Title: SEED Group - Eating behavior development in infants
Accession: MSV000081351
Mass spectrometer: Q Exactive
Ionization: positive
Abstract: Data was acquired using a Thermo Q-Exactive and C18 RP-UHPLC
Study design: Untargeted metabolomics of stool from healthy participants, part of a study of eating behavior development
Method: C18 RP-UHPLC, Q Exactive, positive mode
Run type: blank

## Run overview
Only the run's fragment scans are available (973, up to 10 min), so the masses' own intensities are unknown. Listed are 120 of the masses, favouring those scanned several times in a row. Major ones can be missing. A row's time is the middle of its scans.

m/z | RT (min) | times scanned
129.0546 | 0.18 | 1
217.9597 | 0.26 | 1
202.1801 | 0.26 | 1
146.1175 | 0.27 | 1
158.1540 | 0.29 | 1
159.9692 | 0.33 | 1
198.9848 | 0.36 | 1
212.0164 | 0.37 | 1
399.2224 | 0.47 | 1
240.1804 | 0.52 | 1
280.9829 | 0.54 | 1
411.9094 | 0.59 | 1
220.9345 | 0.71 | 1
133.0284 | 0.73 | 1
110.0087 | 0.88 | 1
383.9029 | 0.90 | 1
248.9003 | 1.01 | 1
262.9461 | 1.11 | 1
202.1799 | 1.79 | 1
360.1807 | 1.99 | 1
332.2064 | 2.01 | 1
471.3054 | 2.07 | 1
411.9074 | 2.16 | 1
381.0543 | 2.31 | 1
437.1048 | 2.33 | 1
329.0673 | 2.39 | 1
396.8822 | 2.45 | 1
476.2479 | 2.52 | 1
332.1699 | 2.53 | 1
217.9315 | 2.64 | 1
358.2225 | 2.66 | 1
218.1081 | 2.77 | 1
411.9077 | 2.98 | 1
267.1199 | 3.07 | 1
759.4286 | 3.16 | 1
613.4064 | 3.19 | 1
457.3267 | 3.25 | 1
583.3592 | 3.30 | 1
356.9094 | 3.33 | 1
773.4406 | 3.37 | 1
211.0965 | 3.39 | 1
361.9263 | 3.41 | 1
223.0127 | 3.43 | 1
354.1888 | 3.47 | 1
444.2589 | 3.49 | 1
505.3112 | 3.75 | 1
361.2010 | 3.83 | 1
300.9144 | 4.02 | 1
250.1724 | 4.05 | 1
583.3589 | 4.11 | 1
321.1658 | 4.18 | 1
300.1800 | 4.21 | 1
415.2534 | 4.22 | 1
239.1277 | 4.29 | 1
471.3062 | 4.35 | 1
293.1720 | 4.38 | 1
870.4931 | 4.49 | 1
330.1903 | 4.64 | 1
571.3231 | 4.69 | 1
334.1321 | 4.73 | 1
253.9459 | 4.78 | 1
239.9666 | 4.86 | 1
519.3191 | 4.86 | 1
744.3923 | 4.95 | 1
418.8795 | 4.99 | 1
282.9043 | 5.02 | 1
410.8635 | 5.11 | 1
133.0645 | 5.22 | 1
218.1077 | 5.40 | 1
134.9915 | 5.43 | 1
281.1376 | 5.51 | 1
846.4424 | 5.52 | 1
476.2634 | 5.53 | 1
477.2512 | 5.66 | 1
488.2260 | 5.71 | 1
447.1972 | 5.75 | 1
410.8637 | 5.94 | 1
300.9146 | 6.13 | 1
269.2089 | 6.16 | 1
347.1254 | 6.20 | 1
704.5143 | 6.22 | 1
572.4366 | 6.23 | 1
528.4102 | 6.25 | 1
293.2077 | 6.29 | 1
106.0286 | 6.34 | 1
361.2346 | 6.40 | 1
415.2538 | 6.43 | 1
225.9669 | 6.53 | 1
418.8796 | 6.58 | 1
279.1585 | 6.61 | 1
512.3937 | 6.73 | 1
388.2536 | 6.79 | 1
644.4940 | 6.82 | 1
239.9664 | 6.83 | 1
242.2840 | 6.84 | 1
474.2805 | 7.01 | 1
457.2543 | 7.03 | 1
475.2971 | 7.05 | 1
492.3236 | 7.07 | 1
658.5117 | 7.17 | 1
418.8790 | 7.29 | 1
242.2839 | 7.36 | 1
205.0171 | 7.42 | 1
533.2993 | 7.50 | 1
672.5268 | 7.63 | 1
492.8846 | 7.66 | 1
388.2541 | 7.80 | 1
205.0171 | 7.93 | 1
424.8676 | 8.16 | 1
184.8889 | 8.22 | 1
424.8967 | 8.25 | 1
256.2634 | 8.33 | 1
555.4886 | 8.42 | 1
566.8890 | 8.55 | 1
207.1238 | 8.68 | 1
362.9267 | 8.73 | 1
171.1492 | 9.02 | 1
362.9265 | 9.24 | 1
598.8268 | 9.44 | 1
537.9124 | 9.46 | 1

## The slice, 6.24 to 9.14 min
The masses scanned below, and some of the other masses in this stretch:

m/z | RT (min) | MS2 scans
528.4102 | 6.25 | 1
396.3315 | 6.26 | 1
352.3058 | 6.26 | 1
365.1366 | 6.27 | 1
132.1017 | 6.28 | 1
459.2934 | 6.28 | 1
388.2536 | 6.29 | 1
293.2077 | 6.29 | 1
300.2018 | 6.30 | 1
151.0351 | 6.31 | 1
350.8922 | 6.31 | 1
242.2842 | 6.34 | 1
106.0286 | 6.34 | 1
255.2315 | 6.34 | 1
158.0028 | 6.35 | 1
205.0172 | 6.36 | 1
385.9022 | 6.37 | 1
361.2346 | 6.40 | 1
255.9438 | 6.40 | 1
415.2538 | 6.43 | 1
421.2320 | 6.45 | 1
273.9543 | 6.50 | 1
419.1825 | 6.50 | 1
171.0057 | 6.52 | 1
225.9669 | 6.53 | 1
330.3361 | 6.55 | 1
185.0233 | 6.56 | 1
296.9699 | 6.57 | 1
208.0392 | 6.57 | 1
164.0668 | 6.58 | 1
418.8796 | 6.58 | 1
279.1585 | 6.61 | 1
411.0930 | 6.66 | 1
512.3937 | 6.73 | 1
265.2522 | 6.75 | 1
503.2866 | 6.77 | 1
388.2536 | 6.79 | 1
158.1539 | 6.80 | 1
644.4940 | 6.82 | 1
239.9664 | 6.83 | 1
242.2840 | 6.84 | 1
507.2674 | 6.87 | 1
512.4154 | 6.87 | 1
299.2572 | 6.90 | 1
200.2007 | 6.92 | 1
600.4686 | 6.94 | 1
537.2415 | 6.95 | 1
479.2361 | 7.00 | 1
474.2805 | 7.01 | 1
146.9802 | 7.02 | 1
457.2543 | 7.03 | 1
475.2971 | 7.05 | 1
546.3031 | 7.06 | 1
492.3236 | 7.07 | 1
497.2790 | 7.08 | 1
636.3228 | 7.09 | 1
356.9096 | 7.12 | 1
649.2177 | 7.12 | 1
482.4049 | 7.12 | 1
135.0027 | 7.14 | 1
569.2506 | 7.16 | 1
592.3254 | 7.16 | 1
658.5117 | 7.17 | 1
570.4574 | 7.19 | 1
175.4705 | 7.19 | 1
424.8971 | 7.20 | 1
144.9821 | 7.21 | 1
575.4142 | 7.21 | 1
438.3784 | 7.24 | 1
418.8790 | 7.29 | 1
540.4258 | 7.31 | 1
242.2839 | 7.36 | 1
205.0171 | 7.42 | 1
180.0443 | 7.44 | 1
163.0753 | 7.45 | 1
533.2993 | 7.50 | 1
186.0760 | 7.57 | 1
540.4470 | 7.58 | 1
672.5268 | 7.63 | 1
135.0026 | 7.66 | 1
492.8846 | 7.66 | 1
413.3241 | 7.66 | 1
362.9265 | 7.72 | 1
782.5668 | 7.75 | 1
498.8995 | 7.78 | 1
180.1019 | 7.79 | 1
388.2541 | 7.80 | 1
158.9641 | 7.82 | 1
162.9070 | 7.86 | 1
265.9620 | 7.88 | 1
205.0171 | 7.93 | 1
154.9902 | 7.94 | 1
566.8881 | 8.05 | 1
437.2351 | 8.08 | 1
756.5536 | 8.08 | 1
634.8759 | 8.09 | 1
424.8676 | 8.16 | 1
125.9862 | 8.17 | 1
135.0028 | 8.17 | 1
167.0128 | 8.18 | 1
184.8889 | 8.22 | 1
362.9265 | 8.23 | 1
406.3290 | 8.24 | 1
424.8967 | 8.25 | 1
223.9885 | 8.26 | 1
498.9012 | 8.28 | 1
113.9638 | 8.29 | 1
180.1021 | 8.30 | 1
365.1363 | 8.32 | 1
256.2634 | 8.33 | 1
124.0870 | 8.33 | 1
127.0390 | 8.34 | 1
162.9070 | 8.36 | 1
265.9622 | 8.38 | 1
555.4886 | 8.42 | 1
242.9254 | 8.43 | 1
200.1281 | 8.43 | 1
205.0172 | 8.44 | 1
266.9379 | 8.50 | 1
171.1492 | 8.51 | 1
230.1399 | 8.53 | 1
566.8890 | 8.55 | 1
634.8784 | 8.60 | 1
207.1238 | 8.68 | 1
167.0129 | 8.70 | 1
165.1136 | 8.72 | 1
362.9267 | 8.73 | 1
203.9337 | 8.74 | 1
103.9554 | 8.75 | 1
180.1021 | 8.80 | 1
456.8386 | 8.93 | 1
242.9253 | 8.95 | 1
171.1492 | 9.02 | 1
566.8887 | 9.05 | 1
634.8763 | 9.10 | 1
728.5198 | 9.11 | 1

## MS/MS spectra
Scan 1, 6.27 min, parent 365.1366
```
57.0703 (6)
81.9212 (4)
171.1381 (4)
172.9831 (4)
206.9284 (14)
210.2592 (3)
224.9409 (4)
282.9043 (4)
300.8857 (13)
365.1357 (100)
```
Tentative composition C20H22NaO5+. A better scan would help confirm this.

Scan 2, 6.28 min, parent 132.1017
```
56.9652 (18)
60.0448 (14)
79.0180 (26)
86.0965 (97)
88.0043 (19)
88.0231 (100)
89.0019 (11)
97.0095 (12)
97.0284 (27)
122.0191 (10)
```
C6H14NO2+; most likely C6H13NO2 as [M+H]+. No structure assigned. Some main peaks are unassigned, so the spectrum may be mixed.

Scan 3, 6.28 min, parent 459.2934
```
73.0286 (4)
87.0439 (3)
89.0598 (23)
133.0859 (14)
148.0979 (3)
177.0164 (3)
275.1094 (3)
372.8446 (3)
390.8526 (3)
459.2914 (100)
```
Tentatively CCCCCCCCCCOCCOCCOCCOCCOCCOCC(=O)O or a related isomer (C22H44O8, [M+Na]+). A better scan would help confirm this. Confidence 0.52.
Peak formulas, by exact mass:
- 73.0286 C3H5O2+
- 87.0439 C4H7O2+
- 89.0598 C4H9O2+
- 133.0859 C6H13O3+
- 275.1094 C10H20NaO7+
- 459.2914 C22H44NaO8+ precursor

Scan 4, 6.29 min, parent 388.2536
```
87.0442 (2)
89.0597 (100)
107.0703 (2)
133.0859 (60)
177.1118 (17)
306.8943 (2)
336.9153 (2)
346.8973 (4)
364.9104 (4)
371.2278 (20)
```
[M+NH4]+ of C16H34O9, probably Octaethylene glycol, OCCOCCOCCOCCOCCOCCOCCOCCO. Confidence 0.90.
Candidates for C16H34O9 [M+NH4]+, with the chance of each:
- Octaethylene glycol, OCCOCCOCCOCCOCCOCCOCCOCCO: 0.90
- other: 0.10
Peak formulas, by exact mass:
- 89.0597 C4H9O2+ (piece *CCOCCO)
- 133.0859 C6H13O3+ (piece *CCOCCOCCO)
- 177.1118 C8H17O4+ (piece *CCOCCOCCOCCO)
- 371.2278 C16H35O9+ loss of NH3

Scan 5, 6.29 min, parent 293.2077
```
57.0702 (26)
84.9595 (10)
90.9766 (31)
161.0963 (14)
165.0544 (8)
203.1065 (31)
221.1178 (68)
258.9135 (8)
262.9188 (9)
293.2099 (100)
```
Fragments with one fitting formula: 57.0702 C4H9+. No formula scored well. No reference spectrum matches.

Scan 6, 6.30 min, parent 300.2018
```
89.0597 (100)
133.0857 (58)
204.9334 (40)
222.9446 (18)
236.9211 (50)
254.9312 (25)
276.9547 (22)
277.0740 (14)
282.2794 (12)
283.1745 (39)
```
[M+NH4]+ of C12H26O7, probably Hexaethylene glycol, OCCOCCOCCOCCOCCOCCO. Confidence 0.78.
Candidates for C12H26O7 [M+NH4]+, with the chance of each:
- Hexaethylene glycol, OCCOCCOCCOCCOCCOCCO: 0.78
- other: 0.22
Peak formulas, by exact mass:
- 89.0597 C4H9O2+ (piece *CCOCCO)
- 133.0857 C6H13O3+ (piece *CCOCCOCCO)
- 283.1745 C12H27O7+ loss of NH3

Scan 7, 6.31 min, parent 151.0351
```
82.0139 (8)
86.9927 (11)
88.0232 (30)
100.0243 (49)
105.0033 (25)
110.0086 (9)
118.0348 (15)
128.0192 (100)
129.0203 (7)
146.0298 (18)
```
Probably not a sample metabolite as such: magnesium adduct ion, MgC5H7N2O2+. Confidence 0.79.

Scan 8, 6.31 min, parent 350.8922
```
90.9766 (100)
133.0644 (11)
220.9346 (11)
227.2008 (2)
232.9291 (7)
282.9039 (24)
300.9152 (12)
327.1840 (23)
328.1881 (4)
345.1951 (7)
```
Likely inorganic or metal-containing ion. Confidence 0.80.

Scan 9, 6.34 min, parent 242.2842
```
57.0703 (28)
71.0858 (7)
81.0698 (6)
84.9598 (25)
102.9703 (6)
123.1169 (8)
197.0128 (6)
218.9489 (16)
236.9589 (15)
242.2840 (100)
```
Composition C16H36N+; not identified further.

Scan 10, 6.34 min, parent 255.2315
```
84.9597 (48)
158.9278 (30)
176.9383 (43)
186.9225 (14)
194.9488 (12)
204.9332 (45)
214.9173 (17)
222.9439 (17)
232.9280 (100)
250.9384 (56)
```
Tentative composition C16H31O2+. Some main peaks are unassigned, so the spectrum may be mixed.

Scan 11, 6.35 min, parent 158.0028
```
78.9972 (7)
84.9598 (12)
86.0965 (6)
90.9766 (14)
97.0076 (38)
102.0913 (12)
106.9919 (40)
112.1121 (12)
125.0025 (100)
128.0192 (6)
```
No formula scored well. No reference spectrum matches.

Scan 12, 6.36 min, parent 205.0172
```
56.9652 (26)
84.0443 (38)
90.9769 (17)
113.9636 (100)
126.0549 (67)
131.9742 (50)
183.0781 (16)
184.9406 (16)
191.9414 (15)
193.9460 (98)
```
Probably not a sample metabolite as such: iron adduct ion, FeC7H9N4+. A better scan would help confirm this. Confidence 0.76.

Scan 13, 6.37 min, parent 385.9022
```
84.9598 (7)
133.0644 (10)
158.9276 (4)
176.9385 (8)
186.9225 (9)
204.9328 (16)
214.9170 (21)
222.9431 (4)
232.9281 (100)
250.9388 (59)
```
Likely inorganic or metal-containing ion. Confidence 0.80.

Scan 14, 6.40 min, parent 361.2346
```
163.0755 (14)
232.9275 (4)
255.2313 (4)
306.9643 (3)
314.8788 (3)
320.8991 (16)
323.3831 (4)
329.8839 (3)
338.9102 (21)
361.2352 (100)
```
Composition C20H34NaO4+; not identified further. Another ion of the same compound would help confirm this.

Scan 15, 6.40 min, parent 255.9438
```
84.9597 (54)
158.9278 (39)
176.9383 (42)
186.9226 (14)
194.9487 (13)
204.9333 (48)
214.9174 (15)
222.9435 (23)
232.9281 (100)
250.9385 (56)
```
Likely inorganic or metal-containing ion. Confidence 0.80.

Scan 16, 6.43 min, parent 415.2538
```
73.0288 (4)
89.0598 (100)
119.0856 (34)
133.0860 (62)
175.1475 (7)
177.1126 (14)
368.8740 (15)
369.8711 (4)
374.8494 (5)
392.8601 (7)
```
[M+H]+ of C18H38O10, probably Nonaethylene glycol, OCCOCCOCCOCCOCCOCCOCCOCCOCCO. Confidence 0.87. Likely class: Organooxygen compounds.
Candidates for C18H38O10 [M+H]+, with the chance of each:
- Nonaethylene glycol, OCCOCCOCCOCCOCCOCCOCCOCCOCCO: 0.87
- other: 0.13
Peak formulas, by exact mass:
- 73.0288 C3H5O2+
- 89.0598 C4H9O2+ (piece *CCOCCO)
- 119.0856 C9H11+
- 133.0860 C6H13O3+ (piece *CCOCCOCCO)
- 175.1475 C13H19+
- 177.1126 C8H17O4+ (piece *CCOCCOCCOCCO)

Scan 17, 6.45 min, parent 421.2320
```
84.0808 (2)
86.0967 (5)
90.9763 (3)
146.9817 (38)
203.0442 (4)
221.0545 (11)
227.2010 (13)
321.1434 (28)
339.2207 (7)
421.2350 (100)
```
Fragments with one fitting formula: 86.0967 C5H12N+, 84.0808 C5H10N+. No formula scored well. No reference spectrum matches.

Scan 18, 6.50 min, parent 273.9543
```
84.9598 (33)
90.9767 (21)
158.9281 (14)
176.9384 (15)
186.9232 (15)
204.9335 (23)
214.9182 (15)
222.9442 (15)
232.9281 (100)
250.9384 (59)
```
Likely inorganic or metal-containing ion. Confidence 0.80.

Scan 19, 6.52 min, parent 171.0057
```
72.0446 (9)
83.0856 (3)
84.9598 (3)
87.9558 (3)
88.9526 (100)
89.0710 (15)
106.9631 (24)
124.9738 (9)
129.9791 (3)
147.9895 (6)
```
No formula scored well. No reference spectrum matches.

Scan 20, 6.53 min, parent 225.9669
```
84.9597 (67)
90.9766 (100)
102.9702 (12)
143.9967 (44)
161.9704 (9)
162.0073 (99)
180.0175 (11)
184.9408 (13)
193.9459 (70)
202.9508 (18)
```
Likely inorganic or metal-containing ion. Confidence 0.80.

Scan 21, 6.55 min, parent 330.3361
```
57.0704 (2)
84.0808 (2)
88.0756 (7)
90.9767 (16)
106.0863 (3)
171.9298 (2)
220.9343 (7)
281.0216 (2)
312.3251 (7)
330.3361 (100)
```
Composition C20H44NO2+; not identified further.

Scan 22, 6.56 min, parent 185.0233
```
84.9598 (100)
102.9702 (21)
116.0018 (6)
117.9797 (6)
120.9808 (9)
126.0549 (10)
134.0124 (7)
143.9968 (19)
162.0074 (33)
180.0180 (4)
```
Probably not a sample metabolite as such: calcium adduct ion, CaC5H9N2O3+. Confidence 0.93.

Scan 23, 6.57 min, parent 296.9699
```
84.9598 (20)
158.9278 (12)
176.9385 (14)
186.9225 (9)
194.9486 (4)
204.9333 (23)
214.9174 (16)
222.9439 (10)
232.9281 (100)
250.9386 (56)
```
Likely inorganic or metal-containing ion. Confidence 0.80.

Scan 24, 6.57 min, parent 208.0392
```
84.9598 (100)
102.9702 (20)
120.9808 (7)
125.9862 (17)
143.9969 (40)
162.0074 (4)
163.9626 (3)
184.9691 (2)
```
Probably not a sample metabolite as such: calcium adduct ion, CaC7H10N3O2+. Confidence 0.80.

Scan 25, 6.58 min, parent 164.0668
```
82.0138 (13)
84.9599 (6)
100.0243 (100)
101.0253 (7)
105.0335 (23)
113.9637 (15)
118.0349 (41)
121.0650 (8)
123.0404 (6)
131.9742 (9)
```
No formula scored well. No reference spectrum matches.

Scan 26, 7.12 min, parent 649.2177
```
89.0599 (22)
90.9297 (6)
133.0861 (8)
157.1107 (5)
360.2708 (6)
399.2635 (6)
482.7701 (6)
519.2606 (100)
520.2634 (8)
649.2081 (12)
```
Fragments with one fitting formula: 133.0861 C6H13O3+, 89.0599 C4H9O2+. Commonly read as 89.0599 (polyethylene glycol unit), though other structures fit. No formula scored well. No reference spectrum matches.

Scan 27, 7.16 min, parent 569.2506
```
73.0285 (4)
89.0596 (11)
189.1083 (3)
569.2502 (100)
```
Tentative composition C30H42KO8+. Confidence 0.56.
Peak formulas, by exact mass:
- 73.0285 C3H5O2+
- 569.2502 C30H42KO8+ precursor

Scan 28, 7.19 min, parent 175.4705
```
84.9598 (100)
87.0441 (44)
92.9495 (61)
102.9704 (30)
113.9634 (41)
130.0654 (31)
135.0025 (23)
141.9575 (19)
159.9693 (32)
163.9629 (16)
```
No formula scored well. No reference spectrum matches.

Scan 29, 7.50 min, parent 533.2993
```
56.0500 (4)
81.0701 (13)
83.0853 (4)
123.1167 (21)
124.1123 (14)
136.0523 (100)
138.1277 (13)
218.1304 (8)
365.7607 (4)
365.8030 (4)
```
Fragments with one fitting formula: 138.1277 C9H16N+, 124.1123 C8H14N+, 123.1167 C9H15+, 81.0701 C6H9+. Tentative formulas, best first: C32H41N2O5+ 0.08. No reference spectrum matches.

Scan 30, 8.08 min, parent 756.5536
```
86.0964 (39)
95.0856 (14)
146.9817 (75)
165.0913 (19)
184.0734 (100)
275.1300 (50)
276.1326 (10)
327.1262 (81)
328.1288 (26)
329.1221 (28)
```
Probably PC 34:3, C42H78NO8P, as [M+H]+. Confidence 0.85.
Peak formulas, by exact mass:
- 86.0964 C5H12N+
- 95.0856 C7H11+
- 165.0913 C10H13O2+
- 184.0734 C5H15NO4P+
- 275.1300 C19H17NO+•

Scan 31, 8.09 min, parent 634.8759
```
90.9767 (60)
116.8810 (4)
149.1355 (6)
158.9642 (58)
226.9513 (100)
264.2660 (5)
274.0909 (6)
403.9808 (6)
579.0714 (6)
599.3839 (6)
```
Likely salt cluster ion. Confidence 0.80.

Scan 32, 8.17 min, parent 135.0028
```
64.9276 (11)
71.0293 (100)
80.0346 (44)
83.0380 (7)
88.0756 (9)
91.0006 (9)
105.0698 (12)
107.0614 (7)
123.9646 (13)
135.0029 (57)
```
Likely inorganic or metal-containing ion. A better scan would help confirm this. Confidence 0.78.

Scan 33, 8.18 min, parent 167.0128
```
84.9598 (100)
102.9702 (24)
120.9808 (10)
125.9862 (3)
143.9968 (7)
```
Likely inorganic or metal-containing ion. Confidence 0.80.

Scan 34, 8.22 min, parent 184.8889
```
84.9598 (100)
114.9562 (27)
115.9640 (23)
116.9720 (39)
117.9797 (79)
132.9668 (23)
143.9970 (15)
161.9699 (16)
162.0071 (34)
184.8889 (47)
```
No formula scored well. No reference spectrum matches.

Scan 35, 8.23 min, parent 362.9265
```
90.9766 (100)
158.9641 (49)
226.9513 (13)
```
Likely salt cluster ion. Confidence 0.94.

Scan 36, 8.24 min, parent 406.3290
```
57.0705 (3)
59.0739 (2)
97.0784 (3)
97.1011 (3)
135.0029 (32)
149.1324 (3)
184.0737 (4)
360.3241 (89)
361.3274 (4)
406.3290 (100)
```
Tentative composition C23H45NNaO3+. A better scan would help confirm this. Confidence 0.72.
Candidates for C23H45NO3 [M+Na]+, with the chance of each:
- 11-(dodecanoylamino)undecanoic acid, CCCCCCCCCCCC(=O)NCCCCCCCCCCC(=O)O: 0.12
- other: 0.88
Peak formulas, by exact mass:
- 360.3241 C22H43NNaO+ loss of CH2O2
- 406.3290 C23H45NNaO3+ precursor

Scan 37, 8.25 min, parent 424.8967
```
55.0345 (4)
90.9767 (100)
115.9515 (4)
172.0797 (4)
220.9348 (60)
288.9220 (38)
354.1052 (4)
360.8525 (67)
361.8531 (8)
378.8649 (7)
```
Likely inorganic or metal-containing ion. Confidence 0.80.

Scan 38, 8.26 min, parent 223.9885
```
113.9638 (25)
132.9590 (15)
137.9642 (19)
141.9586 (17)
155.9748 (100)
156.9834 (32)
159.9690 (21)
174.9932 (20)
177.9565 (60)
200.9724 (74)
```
Likely inorganic or metal-containing ion. Confidence 0.80.

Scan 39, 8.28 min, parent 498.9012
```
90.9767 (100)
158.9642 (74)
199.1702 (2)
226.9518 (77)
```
Likely salt cluster ion. Confidence 0.96.

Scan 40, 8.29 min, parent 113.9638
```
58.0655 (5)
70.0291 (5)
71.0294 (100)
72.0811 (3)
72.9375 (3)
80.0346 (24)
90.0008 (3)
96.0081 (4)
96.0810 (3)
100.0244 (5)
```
Probably not a sample metabolite as such: iron adduct ion, FeC2H4NO+. A better scan would help confirm this. Confidence 0.95.

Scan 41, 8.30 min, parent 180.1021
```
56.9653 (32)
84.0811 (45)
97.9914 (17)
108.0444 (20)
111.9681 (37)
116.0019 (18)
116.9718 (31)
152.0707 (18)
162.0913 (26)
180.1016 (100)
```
C10H14NO2+; most likely C10H13NO2 as [M+H]+. No structure assigned.

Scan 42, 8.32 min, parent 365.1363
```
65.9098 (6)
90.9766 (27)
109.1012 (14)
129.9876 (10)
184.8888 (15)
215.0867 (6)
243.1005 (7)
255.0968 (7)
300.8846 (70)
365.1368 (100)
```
Tentative composition C20H22NaO5+. Another ion of the same compound would help confirm this.

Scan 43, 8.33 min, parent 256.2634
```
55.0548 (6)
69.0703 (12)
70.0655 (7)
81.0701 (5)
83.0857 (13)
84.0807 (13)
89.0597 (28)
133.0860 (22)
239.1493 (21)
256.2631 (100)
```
Tentative composition C16H34NO+.

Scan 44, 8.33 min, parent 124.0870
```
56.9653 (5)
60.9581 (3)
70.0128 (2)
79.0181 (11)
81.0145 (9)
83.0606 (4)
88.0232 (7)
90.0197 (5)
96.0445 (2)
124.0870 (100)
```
Tentative composition C6H10N3+.

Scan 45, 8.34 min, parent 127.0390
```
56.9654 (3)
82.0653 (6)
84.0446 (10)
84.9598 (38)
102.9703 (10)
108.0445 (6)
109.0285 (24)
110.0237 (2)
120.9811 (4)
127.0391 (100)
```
Composition C6H7O3+; not identified further.

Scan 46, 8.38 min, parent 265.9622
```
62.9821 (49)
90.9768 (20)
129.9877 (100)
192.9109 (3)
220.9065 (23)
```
Likely inorganic or metal-containing ion. Confidence 0.80.

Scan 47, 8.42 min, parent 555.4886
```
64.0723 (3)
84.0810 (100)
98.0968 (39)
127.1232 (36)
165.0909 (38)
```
Tentative composition C36H63N2O2+. Confidence 0.77.
Peak formulas, by exact mass:
- 84.0810 C5H10N+
- 98.0968 C6H12N+
- 127.1232 C7H15N2+
- 165.0909 C10H13O2+

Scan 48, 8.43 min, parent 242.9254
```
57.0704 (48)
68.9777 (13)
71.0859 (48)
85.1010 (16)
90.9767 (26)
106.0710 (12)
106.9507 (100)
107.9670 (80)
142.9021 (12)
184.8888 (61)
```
Likely inorganic or metal-containing ion. Confidence 0.80.

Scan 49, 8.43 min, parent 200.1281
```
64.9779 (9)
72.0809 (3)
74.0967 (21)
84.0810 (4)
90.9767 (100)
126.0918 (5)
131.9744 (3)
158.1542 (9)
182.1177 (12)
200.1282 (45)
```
Tentative composition C10H18NO3+. Some main peaks are unassigned, so the spectrum may be mixed.

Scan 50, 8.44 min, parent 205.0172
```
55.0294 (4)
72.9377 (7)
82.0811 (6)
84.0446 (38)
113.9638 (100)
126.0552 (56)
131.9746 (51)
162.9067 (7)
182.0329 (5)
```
Likely inorganic or metal-containing ion. A better scan would help confirm this. Confidence 0.78.

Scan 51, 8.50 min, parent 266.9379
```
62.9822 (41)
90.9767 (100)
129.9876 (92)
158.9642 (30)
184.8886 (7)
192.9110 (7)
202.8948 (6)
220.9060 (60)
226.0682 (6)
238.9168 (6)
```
Likely inorganic or metal-containing ion. Confidence 0.80.

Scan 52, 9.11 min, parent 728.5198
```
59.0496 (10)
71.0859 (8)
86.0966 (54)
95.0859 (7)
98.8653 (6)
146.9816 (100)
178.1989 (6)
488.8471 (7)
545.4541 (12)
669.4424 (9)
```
C38H76NNaO8P+; most likely C38H76NO8P as [M+Na]+. No structure assigned. Confidence 0.74.
Peak formulas, by exact mass:
- 59.0496 C3H7O+
- 71.0859 C5H11+
- 86.0966 C5H12N+
- 95.0859 C7H11+
- 146.9816 C2H5NaO4P+

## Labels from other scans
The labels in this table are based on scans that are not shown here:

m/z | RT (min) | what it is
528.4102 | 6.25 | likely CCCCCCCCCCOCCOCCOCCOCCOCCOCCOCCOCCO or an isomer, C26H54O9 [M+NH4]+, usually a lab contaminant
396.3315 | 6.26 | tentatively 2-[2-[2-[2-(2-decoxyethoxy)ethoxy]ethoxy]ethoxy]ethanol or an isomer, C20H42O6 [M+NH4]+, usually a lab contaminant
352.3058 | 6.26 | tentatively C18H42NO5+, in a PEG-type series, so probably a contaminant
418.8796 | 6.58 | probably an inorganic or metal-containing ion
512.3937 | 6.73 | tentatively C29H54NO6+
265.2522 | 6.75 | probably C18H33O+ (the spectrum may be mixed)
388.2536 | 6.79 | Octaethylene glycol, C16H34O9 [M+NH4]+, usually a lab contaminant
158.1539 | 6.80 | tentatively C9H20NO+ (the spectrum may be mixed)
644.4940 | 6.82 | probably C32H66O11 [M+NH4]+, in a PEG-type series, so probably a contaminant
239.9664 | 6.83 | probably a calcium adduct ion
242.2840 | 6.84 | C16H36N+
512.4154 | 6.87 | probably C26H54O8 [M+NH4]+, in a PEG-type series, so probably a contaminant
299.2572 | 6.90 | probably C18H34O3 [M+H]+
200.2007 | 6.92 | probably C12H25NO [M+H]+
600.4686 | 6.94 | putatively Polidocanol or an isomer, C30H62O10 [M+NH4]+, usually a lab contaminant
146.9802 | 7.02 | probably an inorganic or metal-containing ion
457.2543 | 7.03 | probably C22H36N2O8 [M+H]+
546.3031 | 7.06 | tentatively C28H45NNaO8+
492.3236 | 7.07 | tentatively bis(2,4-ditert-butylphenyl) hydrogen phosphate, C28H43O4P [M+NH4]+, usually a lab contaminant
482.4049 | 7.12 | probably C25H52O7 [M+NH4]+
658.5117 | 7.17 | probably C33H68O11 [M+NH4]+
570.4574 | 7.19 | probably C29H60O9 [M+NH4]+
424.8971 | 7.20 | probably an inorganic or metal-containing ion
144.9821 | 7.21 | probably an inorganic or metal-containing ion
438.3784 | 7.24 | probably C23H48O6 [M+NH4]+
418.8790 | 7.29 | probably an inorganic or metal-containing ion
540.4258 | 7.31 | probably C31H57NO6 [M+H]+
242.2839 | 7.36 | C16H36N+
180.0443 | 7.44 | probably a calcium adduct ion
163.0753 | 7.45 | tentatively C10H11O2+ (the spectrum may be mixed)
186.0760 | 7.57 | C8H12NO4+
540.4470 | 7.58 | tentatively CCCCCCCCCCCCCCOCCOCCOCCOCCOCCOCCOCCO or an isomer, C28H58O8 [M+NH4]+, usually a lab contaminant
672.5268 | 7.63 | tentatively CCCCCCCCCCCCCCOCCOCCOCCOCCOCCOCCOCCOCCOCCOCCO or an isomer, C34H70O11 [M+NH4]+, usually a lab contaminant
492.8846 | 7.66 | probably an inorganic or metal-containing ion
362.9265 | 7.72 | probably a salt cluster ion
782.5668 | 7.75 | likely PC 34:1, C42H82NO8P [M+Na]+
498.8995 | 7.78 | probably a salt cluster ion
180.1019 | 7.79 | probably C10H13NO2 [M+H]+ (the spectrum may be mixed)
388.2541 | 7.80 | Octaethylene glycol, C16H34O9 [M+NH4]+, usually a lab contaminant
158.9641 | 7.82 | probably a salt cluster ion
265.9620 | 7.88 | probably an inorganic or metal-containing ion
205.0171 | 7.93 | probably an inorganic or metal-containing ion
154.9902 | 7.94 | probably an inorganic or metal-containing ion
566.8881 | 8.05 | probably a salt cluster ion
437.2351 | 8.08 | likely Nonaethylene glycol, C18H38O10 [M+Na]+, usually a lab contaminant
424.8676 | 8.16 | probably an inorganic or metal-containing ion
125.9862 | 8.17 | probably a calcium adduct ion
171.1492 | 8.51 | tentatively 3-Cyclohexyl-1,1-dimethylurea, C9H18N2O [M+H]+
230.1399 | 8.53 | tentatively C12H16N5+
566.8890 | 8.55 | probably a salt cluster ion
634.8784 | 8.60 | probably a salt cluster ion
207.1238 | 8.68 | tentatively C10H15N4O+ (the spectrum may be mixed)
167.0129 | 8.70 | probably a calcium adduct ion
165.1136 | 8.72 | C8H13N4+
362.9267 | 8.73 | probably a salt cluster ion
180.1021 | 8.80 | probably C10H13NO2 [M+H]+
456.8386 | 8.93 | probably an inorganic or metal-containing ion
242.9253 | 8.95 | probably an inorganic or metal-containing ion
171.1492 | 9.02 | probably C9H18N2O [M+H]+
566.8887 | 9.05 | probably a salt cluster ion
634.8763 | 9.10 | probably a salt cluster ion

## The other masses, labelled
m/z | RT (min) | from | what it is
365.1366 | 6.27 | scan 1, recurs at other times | tentatively C20H22NaO5+ (perhaps background, or a peak's tail)
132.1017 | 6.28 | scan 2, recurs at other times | probably C6H13NO2 [M+H]+ (the spectrum may be mixed) (perhaps background, or a peak's tail)
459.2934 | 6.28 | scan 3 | tentatively CCCCCCCCCCOCCOCCOCCOCCOCCOCC(=O)O or an isomer, C22H44O8 [M+Na]+, usually a lab contaminant
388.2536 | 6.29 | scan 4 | likely Octaethylene glycol, C16H34O9 [M+NH4]+, usually a lab contaminant
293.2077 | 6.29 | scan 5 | unknown
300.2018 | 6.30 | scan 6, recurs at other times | likely Hexaethylene glycol, C12H26O7 [M+NH4]+, usually a lab contaminant (perhaps background, or a peak's tail)
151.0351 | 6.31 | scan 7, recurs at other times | probably a magnesium adduct ion (perhaps background, or a peak's tail)
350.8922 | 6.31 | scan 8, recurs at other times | probably an inorganic or metal-containing ion (perhaps background, or a peak's tail)
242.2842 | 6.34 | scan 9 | probably C16H36N+
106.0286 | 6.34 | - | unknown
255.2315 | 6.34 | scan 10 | tentatively C16H31O2+ (the spectrum may be mixed)
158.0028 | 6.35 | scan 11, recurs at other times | unknown (perhaps background, or a peak's tail)
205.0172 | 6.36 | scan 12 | probably an iron adduct ion
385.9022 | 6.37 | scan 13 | probably an inorganic or metal-containing ion
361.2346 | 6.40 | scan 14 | probably C20H34NaO4+
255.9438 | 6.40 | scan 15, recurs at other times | probably an inorganic or metal-containing ion (perhaps background, or a peak's tail)
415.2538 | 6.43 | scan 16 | likely Nonaethylene glycol, C18H38O10 [M+H]+, usually a lab contaminant
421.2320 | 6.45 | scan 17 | unknown
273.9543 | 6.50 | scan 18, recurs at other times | probably an inorganic or metal-containing ion (perhaps background, or a peak's tail)
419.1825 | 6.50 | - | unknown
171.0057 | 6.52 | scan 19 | unknown
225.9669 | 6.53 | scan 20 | probably an inorganic or metal-containing ion
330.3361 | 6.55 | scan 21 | probably C20H44NO2+
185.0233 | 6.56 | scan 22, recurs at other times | probably a calcium adduct ion (perhaps background, or a peak's tail)
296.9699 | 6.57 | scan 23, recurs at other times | probably an inorganic or metal-containing ion (perhaps background, or a peak's tail)
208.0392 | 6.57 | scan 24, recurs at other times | probably a calcium adduct ion (perhaps background, or a peak's tail)
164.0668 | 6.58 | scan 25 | unknown
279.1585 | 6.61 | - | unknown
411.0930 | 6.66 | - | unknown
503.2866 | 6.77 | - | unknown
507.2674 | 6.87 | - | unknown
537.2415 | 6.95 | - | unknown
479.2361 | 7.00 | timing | probably [M+Na]+ of the molecule that gives 457.2543 (C22H36N2O8)
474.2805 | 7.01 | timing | probably [M+NH4]+ of the molecule that gives 457.2543 (C22H36N2O8)
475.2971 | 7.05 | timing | probably [M+H]+ of the molecule that gives 492.3236 (C28H43O4P), usually a lab contaminant
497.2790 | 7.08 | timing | probably [M+Na]+ of the molecule that gives 492.3236 (C28H43O4P), usually a lab contaminant
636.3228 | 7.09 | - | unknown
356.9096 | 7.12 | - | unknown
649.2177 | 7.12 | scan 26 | unknown
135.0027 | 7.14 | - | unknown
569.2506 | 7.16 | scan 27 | tentatively C30H42KO8+
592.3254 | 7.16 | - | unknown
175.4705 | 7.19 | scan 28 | unknown
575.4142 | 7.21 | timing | probably [M+Na]+ of the molecule that gives 570.4574 (C29H60O9)
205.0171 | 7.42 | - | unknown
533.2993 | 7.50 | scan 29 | unknown
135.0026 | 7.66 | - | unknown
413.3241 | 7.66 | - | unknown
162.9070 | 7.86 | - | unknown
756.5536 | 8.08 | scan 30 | likely PC 34:3, C42H78NO8P [M+H]+
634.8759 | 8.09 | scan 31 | probably a salt cluster ion
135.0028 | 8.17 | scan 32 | probably an inorganic or metal-containing ion
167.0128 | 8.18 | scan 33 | probably an inorganic or metal-containing ion
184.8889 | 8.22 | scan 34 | unknown
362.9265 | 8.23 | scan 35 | probably a salt cluster ion
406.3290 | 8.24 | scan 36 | tentatively C23H45NNaO3+
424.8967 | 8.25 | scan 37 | probably an inorganic or metal-containing ion
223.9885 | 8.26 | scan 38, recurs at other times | probably an inorganic or metal-containing ion (perhaps background, or a peak's tail)
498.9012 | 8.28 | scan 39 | probably a salt cluster ion
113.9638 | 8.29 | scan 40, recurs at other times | probably an iron adduct ion (perhaps background, or a peak's tail)
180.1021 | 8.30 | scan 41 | probably C10H13NO2 [M+H]+
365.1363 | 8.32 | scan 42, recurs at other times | tentatively C20H22NaO5+ (perhaps background, or a peak's tail)
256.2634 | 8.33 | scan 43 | tentatively C16H34NO+
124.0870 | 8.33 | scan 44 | tentatively C6H10N3+
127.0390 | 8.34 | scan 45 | probably C6H7O3+
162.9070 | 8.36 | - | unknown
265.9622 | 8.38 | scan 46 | probably an inorganic or metal-containing ion
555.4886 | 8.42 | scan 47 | tentatively C36H63N2O2+
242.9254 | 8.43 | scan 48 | probably an inorganic or metal-containing ion
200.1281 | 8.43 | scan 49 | tentatively C10H18NO3+ (the spectrum may be mixed)
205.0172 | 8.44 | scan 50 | probably an inorganic or metal-containing ion
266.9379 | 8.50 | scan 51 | probably an inorganic or metal-containing ion
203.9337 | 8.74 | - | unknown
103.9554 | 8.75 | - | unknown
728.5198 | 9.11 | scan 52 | probably C38H76NO8P [M+Na]+

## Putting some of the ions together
- At 7.03 min, 3 masses probably come from one molecule, C22H36N2O8: 457.2543 [M+H]+, 479.2361 [M+Na]+ and 474.2805 [M+NH4]+.
- At 7.07 min, 3 masses probably come from one molecule, tentatively bis(2,4-ditert-butylphenyl) hydrogen phosphate (C28H43O4P), usually a lab contaminant: 492.3236 [M+NH4]+, 475.2971 [M+H]+ and 497.2790 [M+Na]+.
- At 7.19 min, 2 masses probably come from one molecule, C29H60O9: 570.4574 [M+NH4]+ and 575.4142 [M+Na]+.